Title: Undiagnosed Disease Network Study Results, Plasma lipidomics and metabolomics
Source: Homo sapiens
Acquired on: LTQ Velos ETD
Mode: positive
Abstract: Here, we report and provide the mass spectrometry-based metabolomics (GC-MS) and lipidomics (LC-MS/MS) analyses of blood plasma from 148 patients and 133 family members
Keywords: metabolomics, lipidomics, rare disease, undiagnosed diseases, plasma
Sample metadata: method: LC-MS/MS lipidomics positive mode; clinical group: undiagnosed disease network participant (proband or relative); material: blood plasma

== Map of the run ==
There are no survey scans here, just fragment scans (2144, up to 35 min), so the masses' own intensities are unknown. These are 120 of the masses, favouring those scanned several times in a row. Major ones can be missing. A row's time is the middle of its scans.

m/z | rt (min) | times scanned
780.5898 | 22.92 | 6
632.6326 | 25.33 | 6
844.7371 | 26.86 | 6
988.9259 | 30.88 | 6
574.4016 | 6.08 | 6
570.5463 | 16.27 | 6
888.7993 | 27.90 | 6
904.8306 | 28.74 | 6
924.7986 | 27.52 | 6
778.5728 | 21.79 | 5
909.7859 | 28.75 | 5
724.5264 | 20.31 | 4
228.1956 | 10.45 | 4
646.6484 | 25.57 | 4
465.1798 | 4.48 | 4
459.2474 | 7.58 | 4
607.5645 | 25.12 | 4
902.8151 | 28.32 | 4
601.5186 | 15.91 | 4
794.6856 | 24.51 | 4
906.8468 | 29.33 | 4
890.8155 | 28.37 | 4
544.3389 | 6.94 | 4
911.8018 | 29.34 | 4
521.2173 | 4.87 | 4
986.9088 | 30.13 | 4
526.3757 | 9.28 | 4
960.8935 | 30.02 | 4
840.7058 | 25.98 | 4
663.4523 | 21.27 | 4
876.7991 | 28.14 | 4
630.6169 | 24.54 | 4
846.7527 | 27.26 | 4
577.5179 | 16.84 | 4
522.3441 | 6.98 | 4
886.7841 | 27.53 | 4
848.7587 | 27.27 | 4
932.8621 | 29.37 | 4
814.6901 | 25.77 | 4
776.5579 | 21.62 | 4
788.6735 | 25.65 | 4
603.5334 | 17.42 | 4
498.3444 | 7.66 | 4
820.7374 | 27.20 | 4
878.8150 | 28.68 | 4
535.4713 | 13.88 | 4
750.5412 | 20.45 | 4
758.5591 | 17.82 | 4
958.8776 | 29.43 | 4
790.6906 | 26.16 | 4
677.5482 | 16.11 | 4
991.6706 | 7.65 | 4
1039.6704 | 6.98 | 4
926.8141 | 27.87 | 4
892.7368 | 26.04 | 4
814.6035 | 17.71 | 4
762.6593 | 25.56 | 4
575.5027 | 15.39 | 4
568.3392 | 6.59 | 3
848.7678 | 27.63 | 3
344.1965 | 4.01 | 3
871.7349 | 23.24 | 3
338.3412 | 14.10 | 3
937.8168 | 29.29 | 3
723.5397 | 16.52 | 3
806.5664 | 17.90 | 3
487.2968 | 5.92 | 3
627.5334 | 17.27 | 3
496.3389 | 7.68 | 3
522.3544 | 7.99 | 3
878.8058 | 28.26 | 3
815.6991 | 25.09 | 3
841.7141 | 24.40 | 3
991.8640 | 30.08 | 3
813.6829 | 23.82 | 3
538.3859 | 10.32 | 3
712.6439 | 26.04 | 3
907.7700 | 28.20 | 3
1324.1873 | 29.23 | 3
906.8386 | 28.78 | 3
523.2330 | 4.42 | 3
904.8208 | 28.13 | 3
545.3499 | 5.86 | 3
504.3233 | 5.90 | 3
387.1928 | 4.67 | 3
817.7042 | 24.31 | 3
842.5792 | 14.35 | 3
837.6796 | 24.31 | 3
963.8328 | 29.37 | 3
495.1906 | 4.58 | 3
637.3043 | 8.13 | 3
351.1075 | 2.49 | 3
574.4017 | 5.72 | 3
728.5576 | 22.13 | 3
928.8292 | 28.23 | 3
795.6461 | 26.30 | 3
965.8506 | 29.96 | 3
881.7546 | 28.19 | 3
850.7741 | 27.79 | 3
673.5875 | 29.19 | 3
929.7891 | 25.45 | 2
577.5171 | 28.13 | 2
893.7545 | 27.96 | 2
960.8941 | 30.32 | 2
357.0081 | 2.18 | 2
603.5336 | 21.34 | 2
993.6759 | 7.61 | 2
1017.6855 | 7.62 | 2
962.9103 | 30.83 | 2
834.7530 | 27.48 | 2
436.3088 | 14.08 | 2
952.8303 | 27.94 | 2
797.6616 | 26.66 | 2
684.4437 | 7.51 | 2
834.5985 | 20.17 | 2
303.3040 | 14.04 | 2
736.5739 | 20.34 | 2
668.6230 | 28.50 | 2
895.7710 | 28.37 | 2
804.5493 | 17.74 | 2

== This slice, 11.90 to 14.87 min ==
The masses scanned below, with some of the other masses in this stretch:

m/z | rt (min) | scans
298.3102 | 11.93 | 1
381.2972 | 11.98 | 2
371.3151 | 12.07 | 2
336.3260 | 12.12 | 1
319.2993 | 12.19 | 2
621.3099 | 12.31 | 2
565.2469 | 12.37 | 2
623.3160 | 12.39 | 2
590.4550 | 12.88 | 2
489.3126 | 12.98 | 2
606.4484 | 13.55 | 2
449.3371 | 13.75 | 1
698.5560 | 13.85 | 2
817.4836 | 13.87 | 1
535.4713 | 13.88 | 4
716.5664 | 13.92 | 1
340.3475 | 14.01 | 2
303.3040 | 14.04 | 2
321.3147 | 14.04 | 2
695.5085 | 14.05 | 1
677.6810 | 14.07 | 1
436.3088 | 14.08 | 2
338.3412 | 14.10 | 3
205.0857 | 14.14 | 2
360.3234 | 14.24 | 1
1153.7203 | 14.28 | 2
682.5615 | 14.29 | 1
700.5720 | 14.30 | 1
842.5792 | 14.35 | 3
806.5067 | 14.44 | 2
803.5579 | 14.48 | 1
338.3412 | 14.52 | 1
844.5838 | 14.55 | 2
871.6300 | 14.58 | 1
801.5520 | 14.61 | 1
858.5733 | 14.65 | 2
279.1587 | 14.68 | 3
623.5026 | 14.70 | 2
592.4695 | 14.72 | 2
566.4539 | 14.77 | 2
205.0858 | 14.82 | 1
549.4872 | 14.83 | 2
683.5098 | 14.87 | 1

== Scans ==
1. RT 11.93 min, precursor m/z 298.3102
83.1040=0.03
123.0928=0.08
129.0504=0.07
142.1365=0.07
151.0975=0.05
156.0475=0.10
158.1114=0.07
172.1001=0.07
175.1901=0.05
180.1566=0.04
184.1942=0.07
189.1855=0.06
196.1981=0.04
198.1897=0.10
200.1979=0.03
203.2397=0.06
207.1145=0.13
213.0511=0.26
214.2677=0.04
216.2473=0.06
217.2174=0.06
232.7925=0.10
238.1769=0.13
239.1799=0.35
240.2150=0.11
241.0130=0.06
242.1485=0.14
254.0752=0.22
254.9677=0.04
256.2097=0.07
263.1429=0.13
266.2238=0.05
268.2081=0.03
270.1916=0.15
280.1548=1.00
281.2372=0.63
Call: Tentative composition C19H40NO+.

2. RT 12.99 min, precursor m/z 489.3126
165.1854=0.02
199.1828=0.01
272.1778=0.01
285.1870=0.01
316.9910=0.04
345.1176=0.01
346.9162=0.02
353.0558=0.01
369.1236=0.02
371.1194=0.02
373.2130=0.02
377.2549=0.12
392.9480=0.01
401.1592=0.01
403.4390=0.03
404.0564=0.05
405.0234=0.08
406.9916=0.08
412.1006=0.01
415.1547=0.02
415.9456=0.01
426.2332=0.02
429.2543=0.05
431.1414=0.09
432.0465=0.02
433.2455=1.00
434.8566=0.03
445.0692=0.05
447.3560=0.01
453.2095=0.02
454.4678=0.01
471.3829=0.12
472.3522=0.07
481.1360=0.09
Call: Ion formula C29H46O4P+; adduct and structure open. A better scan would help confirm this. Some main peaks are unassigned, so the spectrum may be mixed.

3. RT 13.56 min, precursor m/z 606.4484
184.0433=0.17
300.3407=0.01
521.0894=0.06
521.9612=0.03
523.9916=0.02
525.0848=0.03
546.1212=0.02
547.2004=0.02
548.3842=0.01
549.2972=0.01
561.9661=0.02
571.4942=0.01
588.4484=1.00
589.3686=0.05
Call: Ion formula C32H65NO7P+; adduct and structure open. A better scan would help confirm this. Some main peaks are unassigned, so the spectrum may be mixed.

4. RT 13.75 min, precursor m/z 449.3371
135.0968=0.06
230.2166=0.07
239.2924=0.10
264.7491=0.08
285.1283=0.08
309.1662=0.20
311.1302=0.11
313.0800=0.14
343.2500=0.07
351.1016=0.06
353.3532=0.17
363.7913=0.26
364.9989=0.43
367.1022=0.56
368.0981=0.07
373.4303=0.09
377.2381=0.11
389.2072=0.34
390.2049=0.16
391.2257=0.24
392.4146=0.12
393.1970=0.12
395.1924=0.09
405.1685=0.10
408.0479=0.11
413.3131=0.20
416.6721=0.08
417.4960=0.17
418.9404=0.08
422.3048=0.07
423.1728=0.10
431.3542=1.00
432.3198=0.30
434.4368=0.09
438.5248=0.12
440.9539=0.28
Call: Tentative composition C26H45N2O4+. A better scan would help confirm this. Some main peaks are unassigned, so the spectrum may be mixed.

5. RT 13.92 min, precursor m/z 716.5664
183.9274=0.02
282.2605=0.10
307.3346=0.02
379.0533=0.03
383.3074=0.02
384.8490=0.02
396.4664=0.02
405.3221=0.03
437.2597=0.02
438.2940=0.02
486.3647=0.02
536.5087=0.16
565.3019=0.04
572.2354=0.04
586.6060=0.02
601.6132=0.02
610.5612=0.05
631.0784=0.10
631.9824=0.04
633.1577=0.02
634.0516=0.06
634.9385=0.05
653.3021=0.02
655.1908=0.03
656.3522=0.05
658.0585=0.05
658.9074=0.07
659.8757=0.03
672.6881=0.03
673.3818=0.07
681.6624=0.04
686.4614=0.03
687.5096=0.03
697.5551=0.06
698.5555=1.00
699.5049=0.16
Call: Probably HexCer 34:1;O3, C40H77NO9, as [M+H]+.
Fragment ions:
698.5555 C40H76NO8+

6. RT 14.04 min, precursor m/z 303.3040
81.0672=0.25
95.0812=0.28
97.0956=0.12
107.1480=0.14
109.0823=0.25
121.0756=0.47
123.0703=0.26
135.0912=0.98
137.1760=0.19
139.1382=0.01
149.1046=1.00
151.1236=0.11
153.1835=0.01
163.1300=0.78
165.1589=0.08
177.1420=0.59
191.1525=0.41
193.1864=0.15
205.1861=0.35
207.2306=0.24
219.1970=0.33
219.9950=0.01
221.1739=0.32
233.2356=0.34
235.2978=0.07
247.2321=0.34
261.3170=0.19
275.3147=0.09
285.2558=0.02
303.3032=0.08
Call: Ion formula C22H39+; adduct and structure open. A better scan would help confirm this. Some main peaks are unassigned, so the spectrum may be mixed.

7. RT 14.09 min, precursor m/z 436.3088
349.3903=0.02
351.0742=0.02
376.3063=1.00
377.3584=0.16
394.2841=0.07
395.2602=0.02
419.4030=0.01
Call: Formula candidates: C22H46NO5S+, score 0.33. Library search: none.

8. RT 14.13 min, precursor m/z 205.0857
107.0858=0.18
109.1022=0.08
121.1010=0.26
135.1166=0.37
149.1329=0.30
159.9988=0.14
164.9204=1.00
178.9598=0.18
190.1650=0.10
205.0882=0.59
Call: Tentative composition C12H13O3+. A better scan would help confirm this.

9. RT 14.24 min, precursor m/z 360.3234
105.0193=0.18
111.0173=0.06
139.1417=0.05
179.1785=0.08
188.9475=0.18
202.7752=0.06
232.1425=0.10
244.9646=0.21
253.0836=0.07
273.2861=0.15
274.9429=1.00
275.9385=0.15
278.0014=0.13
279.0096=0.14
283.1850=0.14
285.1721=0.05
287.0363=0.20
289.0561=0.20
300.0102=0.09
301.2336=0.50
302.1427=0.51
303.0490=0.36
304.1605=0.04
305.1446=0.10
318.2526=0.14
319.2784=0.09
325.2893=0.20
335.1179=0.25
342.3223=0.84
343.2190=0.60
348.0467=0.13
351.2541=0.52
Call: Ion formula C22H43NNaO+; adduct and structure open. Another ion of the same compound would help confirm this. Some main peaks are unassigned, so the spectrum may be mixed.

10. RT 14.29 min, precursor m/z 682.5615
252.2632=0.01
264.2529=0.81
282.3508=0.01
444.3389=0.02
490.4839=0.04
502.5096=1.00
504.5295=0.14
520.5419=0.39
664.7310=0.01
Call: Reads as inorganic or metal-containing ion.

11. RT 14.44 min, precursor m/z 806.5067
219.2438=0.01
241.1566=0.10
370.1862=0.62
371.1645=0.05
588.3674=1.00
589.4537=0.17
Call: Likely formula C48H69N3O6 ([M+Na]+, ion C48H69N3NaO6+). A better scan would help confirm this.
Fragment ions:
371.1645 C25H23O3+
370.1862 C19H27N2NaO4+•
241.1566 C15H22NaO+

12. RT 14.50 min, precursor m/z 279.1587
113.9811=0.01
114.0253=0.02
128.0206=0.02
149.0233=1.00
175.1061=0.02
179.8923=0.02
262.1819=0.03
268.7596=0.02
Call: Likely formula C16H22O4 ([M+H]+, ion C16H23O4+). Class: Benzene and substituted derivatives.
Fragment ions:
149.0233 C8H5O3+
Chance of each structure for C16H22O4 [M+H]+:
Dibutyl phthalate, CCCCOC(=O)c1ccccc1C(=O)OCCCC, p=0.29
Diisobutyl phthalate, CC(C)COC(=O)c1ccccc1C(=O)OCC(C)C, p=0.09
Octyl hydrogen phthalate, CCCCCCCCOC(=O)c1ccccc1C(=O)O, p=0.06
MEHP, CCCCC(CC)COC(=O)c1ccccc1C(=O)O, p=0.06
not listed, p=0.50

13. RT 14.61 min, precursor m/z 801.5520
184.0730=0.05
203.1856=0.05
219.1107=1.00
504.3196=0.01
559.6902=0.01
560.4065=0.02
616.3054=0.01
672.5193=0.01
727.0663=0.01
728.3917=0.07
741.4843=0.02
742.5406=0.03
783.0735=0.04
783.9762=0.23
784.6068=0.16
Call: Tentatively Irganox 3114, CC(C)(C)c1cc(Cn2c(=O)n(Cc3cc(C(C)(C)C)c(O)c(C(C)(C)C)c3)c(=O)n(Cc3cc(C(C)(C)C)c(O)c(C(C)(C)C)c3)c2=O)cc(C(C)(C)C)c1O or a related isomer (C48H69N3O6, [M+NH4]+). A better scan would help confirm this.
Chance of each structure for C48H69N3O6 [M+NH4]+:
Irganox 3114, CC(C)(C)c1cc(Cn2c(=O)n(Cc3cc(C(C)(C)C)c(O)c(C(C)(C)C)c3)c(=O)n(Cc3cc(C(C)(C)C)c(O)c(C(C)(C)C)c3)c2=O)cc(C(C)(C)C)c1O, p=0.28
not listed, p=0.72

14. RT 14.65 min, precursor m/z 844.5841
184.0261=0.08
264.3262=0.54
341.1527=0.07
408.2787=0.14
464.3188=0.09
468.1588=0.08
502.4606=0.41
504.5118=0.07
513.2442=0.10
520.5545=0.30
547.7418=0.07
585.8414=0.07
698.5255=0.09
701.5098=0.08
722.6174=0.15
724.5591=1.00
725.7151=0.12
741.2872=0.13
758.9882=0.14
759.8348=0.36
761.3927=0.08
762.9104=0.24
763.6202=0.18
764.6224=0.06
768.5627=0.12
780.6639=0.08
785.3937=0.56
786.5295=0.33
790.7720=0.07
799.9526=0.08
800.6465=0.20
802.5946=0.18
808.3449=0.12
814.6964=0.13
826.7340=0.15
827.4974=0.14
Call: Tentative composition C49H83NO8P+. A better scan would help confirm this.

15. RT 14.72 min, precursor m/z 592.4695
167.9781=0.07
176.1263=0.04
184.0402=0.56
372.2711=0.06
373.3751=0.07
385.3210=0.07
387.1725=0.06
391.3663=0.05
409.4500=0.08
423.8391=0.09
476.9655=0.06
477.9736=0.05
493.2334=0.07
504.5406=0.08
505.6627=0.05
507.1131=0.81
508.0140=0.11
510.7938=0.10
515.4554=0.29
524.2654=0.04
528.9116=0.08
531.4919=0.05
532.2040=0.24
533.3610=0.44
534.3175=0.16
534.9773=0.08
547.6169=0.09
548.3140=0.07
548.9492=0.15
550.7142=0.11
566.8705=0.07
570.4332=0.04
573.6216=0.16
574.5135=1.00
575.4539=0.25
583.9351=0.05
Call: Ion formula C32H67NO6P+; adduct and structure open. A better scan would help confirm this. Some main peaks are unassigned, so the spectrum may be mixed.

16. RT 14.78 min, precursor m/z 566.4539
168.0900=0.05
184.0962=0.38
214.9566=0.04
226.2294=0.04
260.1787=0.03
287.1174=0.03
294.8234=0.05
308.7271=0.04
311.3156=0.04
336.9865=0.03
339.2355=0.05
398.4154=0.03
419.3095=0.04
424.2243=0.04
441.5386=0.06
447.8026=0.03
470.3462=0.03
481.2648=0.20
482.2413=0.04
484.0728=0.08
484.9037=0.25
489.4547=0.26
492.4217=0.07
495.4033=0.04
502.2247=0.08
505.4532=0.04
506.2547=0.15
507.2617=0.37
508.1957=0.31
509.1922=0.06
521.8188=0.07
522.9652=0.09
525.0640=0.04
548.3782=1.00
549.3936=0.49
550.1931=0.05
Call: Ion formula C30H65NO6P+; adduct and structure open. A better scan would help confirm this. Some main peaks are unassigned, so the spectrum may be mixed.

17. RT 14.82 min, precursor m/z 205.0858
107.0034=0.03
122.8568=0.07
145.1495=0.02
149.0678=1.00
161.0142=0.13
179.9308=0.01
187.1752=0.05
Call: Tentative composition C12H13O3+. A better scan would help confirm this. Some main peaks are unassigned, so the spectrum may be mixed.

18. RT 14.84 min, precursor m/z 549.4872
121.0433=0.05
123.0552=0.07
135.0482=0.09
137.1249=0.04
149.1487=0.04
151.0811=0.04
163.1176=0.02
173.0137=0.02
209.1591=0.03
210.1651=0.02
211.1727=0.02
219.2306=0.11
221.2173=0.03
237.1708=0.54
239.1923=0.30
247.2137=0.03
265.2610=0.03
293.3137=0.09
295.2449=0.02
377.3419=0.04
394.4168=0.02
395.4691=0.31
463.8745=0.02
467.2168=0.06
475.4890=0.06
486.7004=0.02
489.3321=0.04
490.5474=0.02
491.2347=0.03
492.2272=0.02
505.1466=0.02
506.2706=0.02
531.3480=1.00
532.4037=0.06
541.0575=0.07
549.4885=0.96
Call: Ion formula C35H65O4+; adduct and structure open. A better scan would help confirm this. Some main peaks are unassigned, so the spectrum may be mixed.

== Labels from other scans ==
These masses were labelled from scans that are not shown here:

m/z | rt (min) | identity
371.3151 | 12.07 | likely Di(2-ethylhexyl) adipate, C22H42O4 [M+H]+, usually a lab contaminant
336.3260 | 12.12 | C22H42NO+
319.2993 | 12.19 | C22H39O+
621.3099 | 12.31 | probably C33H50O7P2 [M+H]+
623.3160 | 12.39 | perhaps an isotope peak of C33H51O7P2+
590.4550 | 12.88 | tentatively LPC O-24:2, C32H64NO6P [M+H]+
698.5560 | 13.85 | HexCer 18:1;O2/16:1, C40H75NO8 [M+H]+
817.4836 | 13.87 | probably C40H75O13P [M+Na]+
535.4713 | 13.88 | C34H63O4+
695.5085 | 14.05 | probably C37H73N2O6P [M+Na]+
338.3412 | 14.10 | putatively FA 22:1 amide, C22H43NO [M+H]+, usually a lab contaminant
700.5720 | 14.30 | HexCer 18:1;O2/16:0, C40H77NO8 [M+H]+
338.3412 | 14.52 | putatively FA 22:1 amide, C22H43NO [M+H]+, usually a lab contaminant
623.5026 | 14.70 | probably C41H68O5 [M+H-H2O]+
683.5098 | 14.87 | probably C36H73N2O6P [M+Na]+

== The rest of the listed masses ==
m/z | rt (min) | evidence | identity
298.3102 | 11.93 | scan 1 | tentatively C19H40NO+
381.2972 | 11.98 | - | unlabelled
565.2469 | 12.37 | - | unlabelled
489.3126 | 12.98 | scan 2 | probably C29H46O4P+ (the spectrum may be mixed)
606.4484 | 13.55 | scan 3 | probably C32H65NO7P+ (the spectrum may be mixed)
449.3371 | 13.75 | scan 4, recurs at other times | tentatively C26H45N2O4+ (the spectrum may be mixed) (perhaps background, or a peak's tail)
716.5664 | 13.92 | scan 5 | likely HexCer 34:1;O3, C40H77NO9 [M+H]+
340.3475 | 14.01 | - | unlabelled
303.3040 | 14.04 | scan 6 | probably C22H39+ (the spectrum may be mixed)
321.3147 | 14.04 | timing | probably [M+H-NH3]+ of the molecule that gives 338.3412 (putatively FA 22:1 amide), usually a lab contaminant
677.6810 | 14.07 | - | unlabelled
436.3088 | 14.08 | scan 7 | unlabelled
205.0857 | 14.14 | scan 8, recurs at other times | tentatively C12H13O3+ (perhaps background, or a peak's tail)
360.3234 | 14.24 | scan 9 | probably C22H43NNaO+ (the spectrum may be mixed)
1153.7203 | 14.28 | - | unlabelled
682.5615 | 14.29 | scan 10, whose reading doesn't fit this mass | unlabelled
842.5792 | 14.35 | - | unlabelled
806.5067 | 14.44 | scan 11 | probably C48H69N3O6 [M+Na]+
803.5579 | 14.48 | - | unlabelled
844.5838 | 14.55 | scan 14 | tentatively C49H83NO8P+
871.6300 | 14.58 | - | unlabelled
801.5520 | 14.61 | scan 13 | tentatively Irganox 3114 or an isomer, C48H69N3O6 [M+NH4]+, usually a lab contaminant
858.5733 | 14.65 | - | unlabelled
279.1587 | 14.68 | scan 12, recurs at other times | probably C16H22O4 [M+H]+ (perhaps background, or a peak's tail)
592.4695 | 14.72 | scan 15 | probably C32H67NO6P+ (the spectrum may be mixed)
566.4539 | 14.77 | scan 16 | probably C30H65NO6P+ (the spectrum may be mixed)
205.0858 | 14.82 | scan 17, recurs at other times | tentatively C12H13O3+ (the spectrum may be mixed) (perhaps background, or a peak's tail)
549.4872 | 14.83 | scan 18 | probably C35H65O4+ (the spectrum may be mixed)

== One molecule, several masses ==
- At 14.10 min, 2 masses probably come from one molecule, putatively FA 22:1 amide (C22H43NO), usually a lab contaminant: 338.3412 [M+H]+ and 321.3147 [M+H-NH3]+.